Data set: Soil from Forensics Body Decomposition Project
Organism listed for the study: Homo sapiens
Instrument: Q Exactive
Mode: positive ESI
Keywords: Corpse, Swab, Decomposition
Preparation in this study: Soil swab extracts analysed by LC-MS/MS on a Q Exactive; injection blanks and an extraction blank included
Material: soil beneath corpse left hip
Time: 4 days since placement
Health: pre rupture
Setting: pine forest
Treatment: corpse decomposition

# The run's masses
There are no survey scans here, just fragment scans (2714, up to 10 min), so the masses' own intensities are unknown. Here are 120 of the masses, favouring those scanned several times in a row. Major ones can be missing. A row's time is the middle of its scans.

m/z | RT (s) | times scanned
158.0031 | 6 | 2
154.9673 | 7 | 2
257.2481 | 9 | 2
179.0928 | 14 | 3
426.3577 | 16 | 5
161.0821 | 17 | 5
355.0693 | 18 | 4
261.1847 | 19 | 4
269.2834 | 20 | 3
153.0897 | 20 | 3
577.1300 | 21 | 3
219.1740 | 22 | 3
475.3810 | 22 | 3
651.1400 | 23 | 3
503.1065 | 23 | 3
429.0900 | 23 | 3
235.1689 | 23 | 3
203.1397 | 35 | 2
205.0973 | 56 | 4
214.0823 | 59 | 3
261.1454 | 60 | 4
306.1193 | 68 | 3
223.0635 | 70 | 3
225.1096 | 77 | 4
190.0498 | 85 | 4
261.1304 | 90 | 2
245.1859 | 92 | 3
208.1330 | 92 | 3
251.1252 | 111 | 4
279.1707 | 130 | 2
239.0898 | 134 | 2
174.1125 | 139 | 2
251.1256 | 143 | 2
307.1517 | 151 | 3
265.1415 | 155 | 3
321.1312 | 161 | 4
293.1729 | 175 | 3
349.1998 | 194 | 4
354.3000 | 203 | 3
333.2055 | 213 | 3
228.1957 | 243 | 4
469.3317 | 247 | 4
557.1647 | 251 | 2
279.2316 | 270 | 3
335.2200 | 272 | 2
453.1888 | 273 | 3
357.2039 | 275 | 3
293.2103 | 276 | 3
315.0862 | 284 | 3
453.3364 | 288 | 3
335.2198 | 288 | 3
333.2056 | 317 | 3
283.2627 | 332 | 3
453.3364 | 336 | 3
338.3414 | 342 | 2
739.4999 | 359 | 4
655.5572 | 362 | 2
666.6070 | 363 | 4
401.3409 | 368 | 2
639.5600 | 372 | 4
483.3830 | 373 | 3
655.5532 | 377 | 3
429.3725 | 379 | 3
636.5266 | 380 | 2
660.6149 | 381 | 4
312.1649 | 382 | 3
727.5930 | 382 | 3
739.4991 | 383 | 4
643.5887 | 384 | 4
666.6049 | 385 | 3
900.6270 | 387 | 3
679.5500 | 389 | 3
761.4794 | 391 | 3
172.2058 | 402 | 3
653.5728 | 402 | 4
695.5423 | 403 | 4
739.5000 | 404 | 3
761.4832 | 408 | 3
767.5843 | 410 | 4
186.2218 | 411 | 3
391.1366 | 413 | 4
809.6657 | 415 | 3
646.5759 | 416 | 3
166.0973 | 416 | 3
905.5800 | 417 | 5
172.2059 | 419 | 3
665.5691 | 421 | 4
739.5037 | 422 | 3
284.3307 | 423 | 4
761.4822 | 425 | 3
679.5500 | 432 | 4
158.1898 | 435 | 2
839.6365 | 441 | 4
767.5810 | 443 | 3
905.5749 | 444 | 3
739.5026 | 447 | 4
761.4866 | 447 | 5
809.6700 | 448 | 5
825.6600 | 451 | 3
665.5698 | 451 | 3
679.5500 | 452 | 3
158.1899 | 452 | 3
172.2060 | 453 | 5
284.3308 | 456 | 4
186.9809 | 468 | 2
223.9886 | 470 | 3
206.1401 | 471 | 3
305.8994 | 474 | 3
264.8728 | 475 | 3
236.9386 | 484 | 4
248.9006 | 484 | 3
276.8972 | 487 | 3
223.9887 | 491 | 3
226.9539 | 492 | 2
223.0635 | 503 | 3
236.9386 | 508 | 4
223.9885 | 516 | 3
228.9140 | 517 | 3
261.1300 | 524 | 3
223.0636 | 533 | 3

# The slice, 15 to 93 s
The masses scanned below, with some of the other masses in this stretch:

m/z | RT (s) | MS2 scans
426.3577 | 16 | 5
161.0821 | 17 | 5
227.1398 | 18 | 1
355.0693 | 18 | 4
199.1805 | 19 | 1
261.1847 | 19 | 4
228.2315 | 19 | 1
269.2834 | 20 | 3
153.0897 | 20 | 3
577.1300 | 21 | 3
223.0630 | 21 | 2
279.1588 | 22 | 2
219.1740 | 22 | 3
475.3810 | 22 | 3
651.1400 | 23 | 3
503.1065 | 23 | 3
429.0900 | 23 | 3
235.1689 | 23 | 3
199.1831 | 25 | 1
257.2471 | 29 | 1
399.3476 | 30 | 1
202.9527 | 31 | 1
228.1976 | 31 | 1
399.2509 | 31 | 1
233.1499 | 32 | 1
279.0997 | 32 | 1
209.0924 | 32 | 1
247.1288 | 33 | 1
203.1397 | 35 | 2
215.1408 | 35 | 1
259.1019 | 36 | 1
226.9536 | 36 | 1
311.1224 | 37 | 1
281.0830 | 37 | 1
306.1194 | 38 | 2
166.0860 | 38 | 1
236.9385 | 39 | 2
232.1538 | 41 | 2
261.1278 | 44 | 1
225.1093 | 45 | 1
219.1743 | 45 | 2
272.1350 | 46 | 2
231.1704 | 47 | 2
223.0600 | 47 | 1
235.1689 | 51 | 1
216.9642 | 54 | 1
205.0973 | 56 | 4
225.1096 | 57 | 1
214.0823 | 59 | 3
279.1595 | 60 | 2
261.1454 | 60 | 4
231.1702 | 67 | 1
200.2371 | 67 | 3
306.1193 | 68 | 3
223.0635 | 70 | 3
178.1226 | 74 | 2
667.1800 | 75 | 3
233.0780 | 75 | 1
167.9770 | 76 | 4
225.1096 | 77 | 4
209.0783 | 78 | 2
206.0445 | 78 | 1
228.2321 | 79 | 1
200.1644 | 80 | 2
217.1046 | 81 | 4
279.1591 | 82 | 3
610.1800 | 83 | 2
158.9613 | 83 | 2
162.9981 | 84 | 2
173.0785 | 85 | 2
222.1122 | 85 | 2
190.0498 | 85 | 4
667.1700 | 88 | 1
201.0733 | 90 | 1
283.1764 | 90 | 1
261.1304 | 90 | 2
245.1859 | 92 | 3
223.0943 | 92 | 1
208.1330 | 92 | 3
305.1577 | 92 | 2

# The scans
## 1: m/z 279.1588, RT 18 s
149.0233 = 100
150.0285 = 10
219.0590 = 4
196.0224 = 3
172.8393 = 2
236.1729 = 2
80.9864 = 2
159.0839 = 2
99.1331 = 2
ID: C16H23O4+; most likely C16H22O4 as [M+H]+. No structure assigned.

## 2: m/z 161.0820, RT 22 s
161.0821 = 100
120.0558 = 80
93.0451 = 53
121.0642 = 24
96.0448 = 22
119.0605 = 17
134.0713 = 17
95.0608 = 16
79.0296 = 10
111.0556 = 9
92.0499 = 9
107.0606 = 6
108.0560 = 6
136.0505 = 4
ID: Assigned product ions: 134.0713 C7H8N3+, 120.0558 C6H6N3+, 119.0605 C7H7N2+, 93.0451 C5H5N2+. Composition C8H9N4+; not identified further.

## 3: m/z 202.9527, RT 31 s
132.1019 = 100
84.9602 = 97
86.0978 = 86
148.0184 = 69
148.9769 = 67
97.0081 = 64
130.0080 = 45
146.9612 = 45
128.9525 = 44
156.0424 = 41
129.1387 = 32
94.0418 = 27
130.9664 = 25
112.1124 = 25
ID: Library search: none. No confident formula. Precursor loses C2H2O3 to 128.9525.

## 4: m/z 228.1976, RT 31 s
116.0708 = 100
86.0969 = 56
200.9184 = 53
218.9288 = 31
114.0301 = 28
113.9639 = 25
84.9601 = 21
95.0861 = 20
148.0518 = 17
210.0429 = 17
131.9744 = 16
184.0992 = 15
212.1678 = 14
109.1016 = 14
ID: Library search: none. No confident formula. By mass alone: 116.0708 C5H10NO2+, 109.1016 C8H13+, 95.0861 C7H11+, 86.0969 C5H12N+.

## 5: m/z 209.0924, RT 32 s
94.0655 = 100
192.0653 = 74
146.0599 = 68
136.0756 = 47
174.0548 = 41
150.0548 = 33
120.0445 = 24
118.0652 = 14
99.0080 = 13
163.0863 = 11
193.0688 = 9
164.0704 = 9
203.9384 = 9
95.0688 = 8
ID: Neutral formula C10H12N2O3 ([M+H]+); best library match Kynurenine, SMILES Nc1ccccc1C(=O)CC(N)C(=O)O.

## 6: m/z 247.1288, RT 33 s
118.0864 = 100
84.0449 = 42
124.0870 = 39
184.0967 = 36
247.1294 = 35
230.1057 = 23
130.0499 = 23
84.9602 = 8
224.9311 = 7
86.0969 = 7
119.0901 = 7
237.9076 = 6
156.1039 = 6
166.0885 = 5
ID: Fragments: 184.0967 C9H14NO3+, 130.0499 C5H8NO3+, 118.0864 C5H12NO2+, 84.0449 C4H6NO+. C10H19N2O5+; most likely C10H18N2O5 as [M+H]+. No structure assigned. Likely class: Carboxylic acids and derivatives.
Ranked candidates for C10H18N2O5 [M+H]+: gamma-glutamylvaline, CC(C)C(NC(=O)CCC(N)C(=O)O)C(=O)O, p=22% | 2-amino-5-[[(1S)-1-carboxybutyl]amino]-5-oxopentanoic acid, CCCC(NC(=O)CCC(N)C(=O)O)C(=O)O, p=15% | other, p=63%

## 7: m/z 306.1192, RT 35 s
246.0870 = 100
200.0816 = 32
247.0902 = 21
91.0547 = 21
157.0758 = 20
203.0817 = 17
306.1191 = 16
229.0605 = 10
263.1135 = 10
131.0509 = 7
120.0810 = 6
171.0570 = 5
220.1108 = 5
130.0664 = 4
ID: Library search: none. Tentative formulas, best first: C13H16N5O4+, score 0.75. The first would be C13H15N5O4 as [M+H]+. By mass alone: 157.0758 C10H9N2+, 91.0547 C7H7+.

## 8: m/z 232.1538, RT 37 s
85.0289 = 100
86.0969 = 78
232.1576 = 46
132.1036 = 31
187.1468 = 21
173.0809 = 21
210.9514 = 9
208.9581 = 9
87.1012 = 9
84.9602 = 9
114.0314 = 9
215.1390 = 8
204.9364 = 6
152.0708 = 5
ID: acylcarnitine; CAR 4:0; C11H21NO4; [M+H]+.

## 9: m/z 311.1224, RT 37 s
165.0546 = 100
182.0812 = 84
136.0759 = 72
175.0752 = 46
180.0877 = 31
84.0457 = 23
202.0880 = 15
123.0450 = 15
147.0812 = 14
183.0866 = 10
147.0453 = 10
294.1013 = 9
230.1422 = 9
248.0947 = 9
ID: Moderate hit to Glutamyltyrosine, NC(CCC(=O)NC(Cc1ccc(O)cc1)C(=O)O)C(=O)O; C14H18N2O6 as [M+H]+. The formula is firmer than the structure. Compound class: Carboxylic acids and derivatives.

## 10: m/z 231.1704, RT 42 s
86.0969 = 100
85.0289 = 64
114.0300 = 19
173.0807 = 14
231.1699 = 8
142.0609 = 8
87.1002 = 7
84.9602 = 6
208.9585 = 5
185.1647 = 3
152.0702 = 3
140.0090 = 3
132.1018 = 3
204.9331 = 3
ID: Assigned ions: 86.0969 C5H12N+, 85.0289 C4H5O2+. C11H23N2O3+; most likely C11H22N2O3 as [M+H]+. No structure assigned.

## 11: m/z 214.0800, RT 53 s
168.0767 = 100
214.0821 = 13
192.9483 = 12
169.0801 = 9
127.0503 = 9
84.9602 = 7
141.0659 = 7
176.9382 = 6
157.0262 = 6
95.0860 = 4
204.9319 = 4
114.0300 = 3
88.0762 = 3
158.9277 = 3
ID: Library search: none. No confident formula.

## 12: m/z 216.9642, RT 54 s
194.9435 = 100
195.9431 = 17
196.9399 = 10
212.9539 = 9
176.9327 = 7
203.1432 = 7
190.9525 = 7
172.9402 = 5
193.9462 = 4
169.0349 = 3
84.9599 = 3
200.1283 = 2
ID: Likely inorganic or metal-containing ion.

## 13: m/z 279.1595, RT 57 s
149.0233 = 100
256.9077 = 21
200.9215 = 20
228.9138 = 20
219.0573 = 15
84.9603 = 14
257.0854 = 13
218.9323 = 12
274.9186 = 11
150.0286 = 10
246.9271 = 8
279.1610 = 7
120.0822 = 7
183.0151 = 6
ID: C16H23O4+; most likely C16H22O4 as [M+H]+. No structure assigned.

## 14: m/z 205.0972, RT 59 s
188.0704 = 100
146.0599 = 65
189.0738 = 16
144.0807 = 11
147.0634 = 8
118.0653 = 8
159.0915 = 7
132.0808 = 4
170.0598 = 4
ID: Putatively Tryptophan (C11H12N2O2, [M+H]+): c12ccccc1[nH]cc2CC(N)C(=O)O The spectrum does not separate it from O=C(O)CNCc1c[nH]c2ccccc12.

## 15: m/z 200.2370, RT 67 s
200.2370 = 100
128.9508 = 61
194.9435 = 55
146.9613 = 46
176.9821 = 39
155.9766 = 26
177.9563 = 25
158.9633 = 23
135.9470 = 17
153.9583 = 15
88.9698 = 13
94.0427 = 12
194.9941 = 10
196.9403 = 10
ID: Likely inorganic or metal-containing ion.

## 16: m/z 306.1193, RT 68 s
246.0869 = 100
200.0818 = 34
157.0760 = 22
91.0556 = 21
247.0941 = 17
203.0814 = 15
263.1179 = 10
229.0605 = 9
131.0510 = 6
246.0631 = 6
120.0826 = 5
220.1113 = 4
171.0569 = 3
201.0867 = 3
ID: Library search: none. No confident formula.

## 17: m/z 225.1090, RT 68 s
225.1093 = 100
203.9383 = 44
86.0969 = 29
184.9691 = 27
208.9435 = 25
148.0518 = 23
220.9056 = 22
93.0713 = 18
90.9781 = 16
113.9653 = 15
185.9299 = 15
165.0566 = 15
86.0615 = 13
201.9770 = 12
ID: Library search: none. No confident formula.

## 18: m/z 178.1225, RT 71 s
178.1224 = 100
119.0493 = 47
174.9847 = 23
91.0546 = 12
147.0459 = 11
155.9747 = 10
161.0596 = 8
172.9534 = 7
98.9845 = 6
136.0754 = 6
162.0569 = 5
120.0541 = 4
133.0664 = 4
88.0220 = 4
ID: Best ion formula, uncertain: C11H16NO+.

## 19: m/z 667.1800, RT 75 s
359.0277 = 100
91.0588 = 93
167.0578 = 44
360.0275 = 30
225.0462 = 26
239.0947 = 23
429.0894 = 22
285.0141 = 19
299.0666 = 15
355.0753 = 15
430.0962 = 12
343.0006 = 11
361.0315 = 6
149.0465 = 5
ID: Likely siloxane background ion.

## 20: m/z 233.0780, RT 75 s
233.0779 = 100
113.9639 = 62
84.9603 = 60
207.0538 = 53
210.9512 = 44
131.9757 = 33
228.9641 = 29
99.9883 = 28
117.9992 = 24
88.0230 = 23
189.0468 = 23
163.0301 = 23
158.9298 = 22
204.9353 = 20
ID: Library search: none. No confident formula.

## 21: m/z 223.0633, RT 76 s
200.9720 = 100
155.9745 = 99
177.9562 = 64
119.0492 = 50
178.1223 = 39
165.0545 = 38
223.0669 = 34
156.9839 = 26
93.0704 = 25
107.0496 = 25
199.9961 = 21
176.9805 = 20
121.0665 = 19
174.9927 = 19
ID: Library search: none. No confident formula. By mass alone: 107.0496 C7H7O+, 93.0704 C7H9+.

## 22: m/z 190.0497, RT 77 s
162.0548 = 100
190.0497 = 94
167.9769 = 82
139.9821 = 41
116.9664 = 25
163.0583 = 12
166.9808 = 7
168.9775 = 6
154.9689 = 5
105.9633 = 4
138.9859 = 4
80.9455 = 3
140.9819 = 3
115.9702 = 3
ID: Likely Kynurenic acid, O=C(O)c1cc(=O)c2ccccc2[nH]1 (C10H7NO3, [M+H]+).

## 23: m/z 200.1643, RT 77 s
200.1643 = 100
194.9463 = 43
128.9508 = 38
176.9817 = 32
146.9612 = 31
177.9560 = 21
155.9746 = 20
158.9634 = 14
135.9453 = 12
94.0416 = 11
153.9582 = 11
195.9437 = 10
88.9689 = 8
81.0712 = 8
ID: Best ion formula, uncertain: C11H22NO2+.

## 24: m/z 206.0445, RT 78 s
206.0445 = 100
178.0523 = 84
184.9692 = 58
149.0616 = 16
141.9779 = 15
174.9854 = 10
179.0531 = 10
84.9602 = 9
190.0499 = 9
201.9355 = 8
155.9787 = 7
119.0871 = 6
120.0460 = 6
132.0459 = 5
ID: Composition C10H8NO4+; not identified further.

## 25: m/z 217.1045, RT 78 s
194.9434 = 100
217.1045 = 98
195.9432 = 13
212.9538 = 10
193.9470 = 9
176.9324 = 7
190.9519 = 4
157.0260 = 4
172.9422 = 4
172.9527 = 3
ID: Likely inorganic or metal-containing ion.

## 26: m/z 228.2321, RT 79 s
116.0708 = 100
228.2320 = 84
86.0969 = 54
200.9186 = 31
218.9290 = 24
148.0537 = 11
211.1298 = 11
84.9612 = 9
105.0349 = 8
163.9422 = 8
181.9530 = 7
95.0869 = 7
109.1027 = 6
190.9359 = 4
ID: Best ion formula, uncertain: C14H30NO+. Much of the strong signal is not assigned to this ion.

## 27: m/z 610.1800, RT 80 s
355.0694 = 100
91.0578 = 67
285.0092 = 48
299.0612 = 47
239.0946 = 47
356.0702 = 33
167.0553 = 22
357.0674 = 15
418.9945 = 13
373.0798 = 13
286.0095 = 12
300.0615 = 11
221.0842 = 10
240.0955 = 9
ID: Likely siloxane background ion.

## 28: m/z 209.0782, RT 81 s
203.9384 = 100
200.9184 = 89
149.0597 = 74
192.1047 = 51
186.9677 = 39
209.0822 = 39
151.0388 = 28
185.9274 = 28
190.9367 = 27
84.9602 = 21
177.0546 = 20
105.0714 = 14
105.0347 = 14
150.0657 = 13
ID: Best ion formula, uncertain: C9H14NaO4+. This spectrum alone may not be enough to confirm it.

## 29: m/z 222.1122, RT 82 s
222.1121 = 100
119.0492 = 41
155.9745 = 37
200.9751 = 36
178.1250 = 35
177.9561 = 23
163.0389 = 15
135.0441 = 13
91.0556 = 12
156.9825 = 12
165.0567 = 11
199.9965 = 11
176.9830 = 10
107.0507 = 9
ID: Composition C12H16NO3+; not identified further.

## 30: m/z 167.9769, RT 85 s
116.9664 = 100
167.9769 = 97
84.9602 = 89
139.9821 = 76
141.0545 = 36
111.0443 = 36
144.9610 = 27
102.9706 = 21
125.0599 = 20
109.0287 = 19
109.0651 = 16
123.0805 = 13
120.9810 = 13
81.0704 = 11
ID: Likely inorganic or metal-containing ion.

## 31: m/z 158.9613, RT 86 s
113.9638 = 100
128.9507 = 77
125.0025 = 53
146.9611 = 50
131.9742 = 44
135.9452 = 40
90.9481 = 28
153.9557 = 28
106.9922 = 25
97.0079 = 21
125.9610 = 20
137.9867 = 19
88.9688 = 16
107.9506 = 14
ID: Likely inorganic or metal-containing ion.

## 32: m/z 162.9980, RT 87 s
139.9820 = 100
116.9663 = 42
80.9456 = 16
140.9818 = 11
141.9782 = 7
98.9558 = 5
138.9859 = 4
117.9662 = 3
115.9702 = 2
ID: Likely inorganic or metal-containing ion.

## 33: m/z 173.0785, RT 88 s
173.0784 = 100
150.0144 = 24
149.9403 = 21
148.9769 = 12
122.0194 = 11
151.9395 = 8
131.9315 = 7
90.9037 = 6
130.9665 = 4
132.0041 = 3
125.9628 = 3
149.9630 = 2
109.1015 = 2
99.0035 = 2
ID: Best ion formula, uncertain: C6H14NaO4+. This spectrum alone may not be enough to confirm it.

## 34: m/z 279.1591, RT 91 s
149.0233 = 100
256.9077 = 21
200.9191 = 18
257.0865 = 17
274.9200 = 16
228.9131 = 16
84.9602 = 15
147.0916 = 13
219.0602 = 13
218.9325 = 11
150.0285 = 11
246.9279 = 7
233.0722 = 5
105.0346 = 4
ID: C16H23O4+; most likely C16H22O4 as [M+H]+. No structure assigned.

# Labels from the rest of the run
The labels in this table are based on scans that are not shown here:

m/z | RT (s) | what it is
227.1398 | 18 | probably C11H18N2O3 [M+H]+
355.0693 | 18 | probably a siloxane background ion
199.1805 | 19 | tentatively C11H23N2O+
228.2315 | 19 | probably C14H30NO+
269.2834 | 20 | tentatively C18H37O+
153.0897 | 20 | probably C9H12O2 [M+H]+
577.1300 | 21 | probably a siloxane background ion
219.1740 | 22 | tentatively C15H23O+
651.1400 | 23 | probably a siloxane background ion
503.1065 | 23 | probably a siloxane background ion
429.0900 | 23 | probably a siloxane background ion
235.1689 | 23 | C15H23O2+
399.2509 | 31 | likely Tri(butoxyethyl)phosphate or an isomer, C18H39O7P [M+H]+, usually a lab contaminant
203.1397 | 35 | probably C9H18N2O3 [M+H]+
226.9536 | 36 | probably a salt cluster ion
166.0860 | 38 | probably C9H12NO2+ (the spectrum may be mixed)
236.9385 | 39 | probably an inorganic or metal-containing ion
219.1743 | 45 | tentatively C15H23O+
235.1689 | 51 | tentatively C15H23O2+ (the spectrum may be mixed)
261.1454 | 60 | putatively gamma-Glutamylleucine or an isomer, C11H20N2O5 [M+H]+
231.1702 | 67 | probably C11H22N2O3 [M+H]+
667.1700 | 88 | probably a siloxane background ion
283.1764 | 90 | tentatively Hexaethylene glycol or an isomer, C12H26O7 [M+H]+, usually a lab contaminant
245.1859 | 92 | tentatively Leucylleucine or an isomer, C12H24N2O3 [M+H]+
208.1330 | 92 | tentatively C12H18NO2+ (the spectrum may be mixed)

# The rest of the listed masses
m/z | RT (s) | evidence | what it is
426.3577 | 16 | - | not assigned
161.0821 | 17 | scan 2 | C8H9N4+
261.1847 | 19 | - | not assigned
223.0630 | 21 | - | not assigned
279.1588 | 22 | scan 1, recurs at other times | probably C16H22O4 [M+H]+ (perhaps background, or a peak's tail)
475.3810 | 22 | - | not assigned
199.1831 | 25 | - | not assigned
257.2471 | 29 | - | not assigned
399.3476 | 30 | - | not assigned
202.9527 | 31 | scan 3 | not assigned
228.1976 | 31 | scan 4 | not assigned
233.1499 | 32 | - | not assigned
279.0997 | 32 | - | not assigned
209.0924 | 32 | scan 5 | putatively Kynurenine, C10H12N2O3 [M+H]+
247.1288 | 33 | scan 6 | probably C10H18N2O5 [M+H]+
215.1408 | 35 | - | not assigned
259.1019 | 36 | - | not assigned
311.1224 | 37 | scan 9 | tentatively Glutamyltyrosine or an isomer, C14H18N2O6 [M+H]+
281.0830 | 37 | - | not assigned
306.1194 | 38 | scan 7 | not assigned
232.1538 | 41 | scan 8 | CAR 4:0, C11H21NO4 [M+H]+
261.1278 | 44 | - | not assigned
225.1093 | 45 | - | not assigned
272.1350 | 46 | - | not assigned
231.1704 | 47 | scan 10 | probably C11H22N2O3 [M+H]+
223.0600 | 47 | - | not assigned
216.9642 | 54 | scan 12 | probably an inorganic or metal-containing ion
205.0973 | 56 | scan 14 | putatively Tryptophan or an isomer, C11H12N2O2 [M+H]+
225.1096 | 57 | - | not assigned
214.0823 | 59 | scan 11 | not assigned
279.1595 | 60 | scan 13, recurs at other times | probably C16H22O4 [M+H]+ (perhaps background, or a peak's tail)
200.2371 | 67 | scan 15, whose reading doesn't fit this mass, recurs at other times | not assigned (perhaps background, or a peak's tail)
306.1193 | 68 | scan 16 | not assigned
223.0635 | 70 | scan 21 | not assigned
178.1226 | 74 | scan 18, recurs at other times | tentatively C11H16NO+ (perhaps background, or a peak's tail)
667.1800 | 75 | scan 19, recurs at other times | probably a siloxane background ion (perhaps background, or a peak's tail)
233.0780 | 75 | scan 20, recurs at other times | not assigned (perhaps background, or a peak's tail)
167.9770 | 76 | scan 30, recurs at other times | probably an inorganic or metal-containing ion (perhaps background, or a peak's tail)
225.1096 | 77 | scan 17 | not assigned
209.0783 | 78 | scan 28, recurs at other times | tentatively C9H14NaO4+ (perhaps background, or a peak's tail)
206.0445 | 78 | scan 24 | probably C10H8NO4+
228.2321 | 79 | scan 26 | tentatively C14H30NO+ (the spectrum may be mixed)
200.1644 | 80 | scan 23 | tentatively C11H22NO2+
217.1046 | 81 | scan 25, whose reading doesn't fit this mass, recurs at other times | not assigned (perhaps background, or a peak's tail)
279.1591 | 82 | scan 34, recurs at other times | probably C16H22O4 [M+H]+ (perhaps background, or a peak's tail)
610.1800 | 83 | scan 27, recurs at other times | probably a siloxane background ion (perhaps background, or a peak's tail)
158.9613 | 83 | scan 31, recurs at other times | probably an inorganic or metal-containing ion (perhaps background, or a peak's tail)
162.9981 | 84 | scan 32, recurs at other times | probably an inorganic or metal-containing ion (perhaps background, or a peak's tail)
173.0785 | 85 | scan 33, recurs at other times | tentatively C6H14NaO4+ (perhaps background, or a peak's tail)
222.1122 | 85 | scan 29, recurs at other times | probably C12H16NO3+ (perhaps background, or a peak's tail)
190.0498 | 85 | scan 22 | likely Kynurenic acid, C10H7NO3 [M+H]+
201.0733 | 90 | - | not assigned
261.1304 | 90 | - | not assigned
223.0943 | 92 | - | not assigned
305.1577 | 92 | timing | probably [M+Na]+ of the molecule that gives 283.1764 (tentatively Hexaethylene glycol or an isomer), usually a lab contaminant

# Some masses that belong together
- At 90 s, 2 masses probably come from one molecule, tentatively Hexaethylene glycol or an isomer (C12H26O7), usually a lab contaminant: 283.1764 [M+H]+ and 305.1577 [M+Na]+.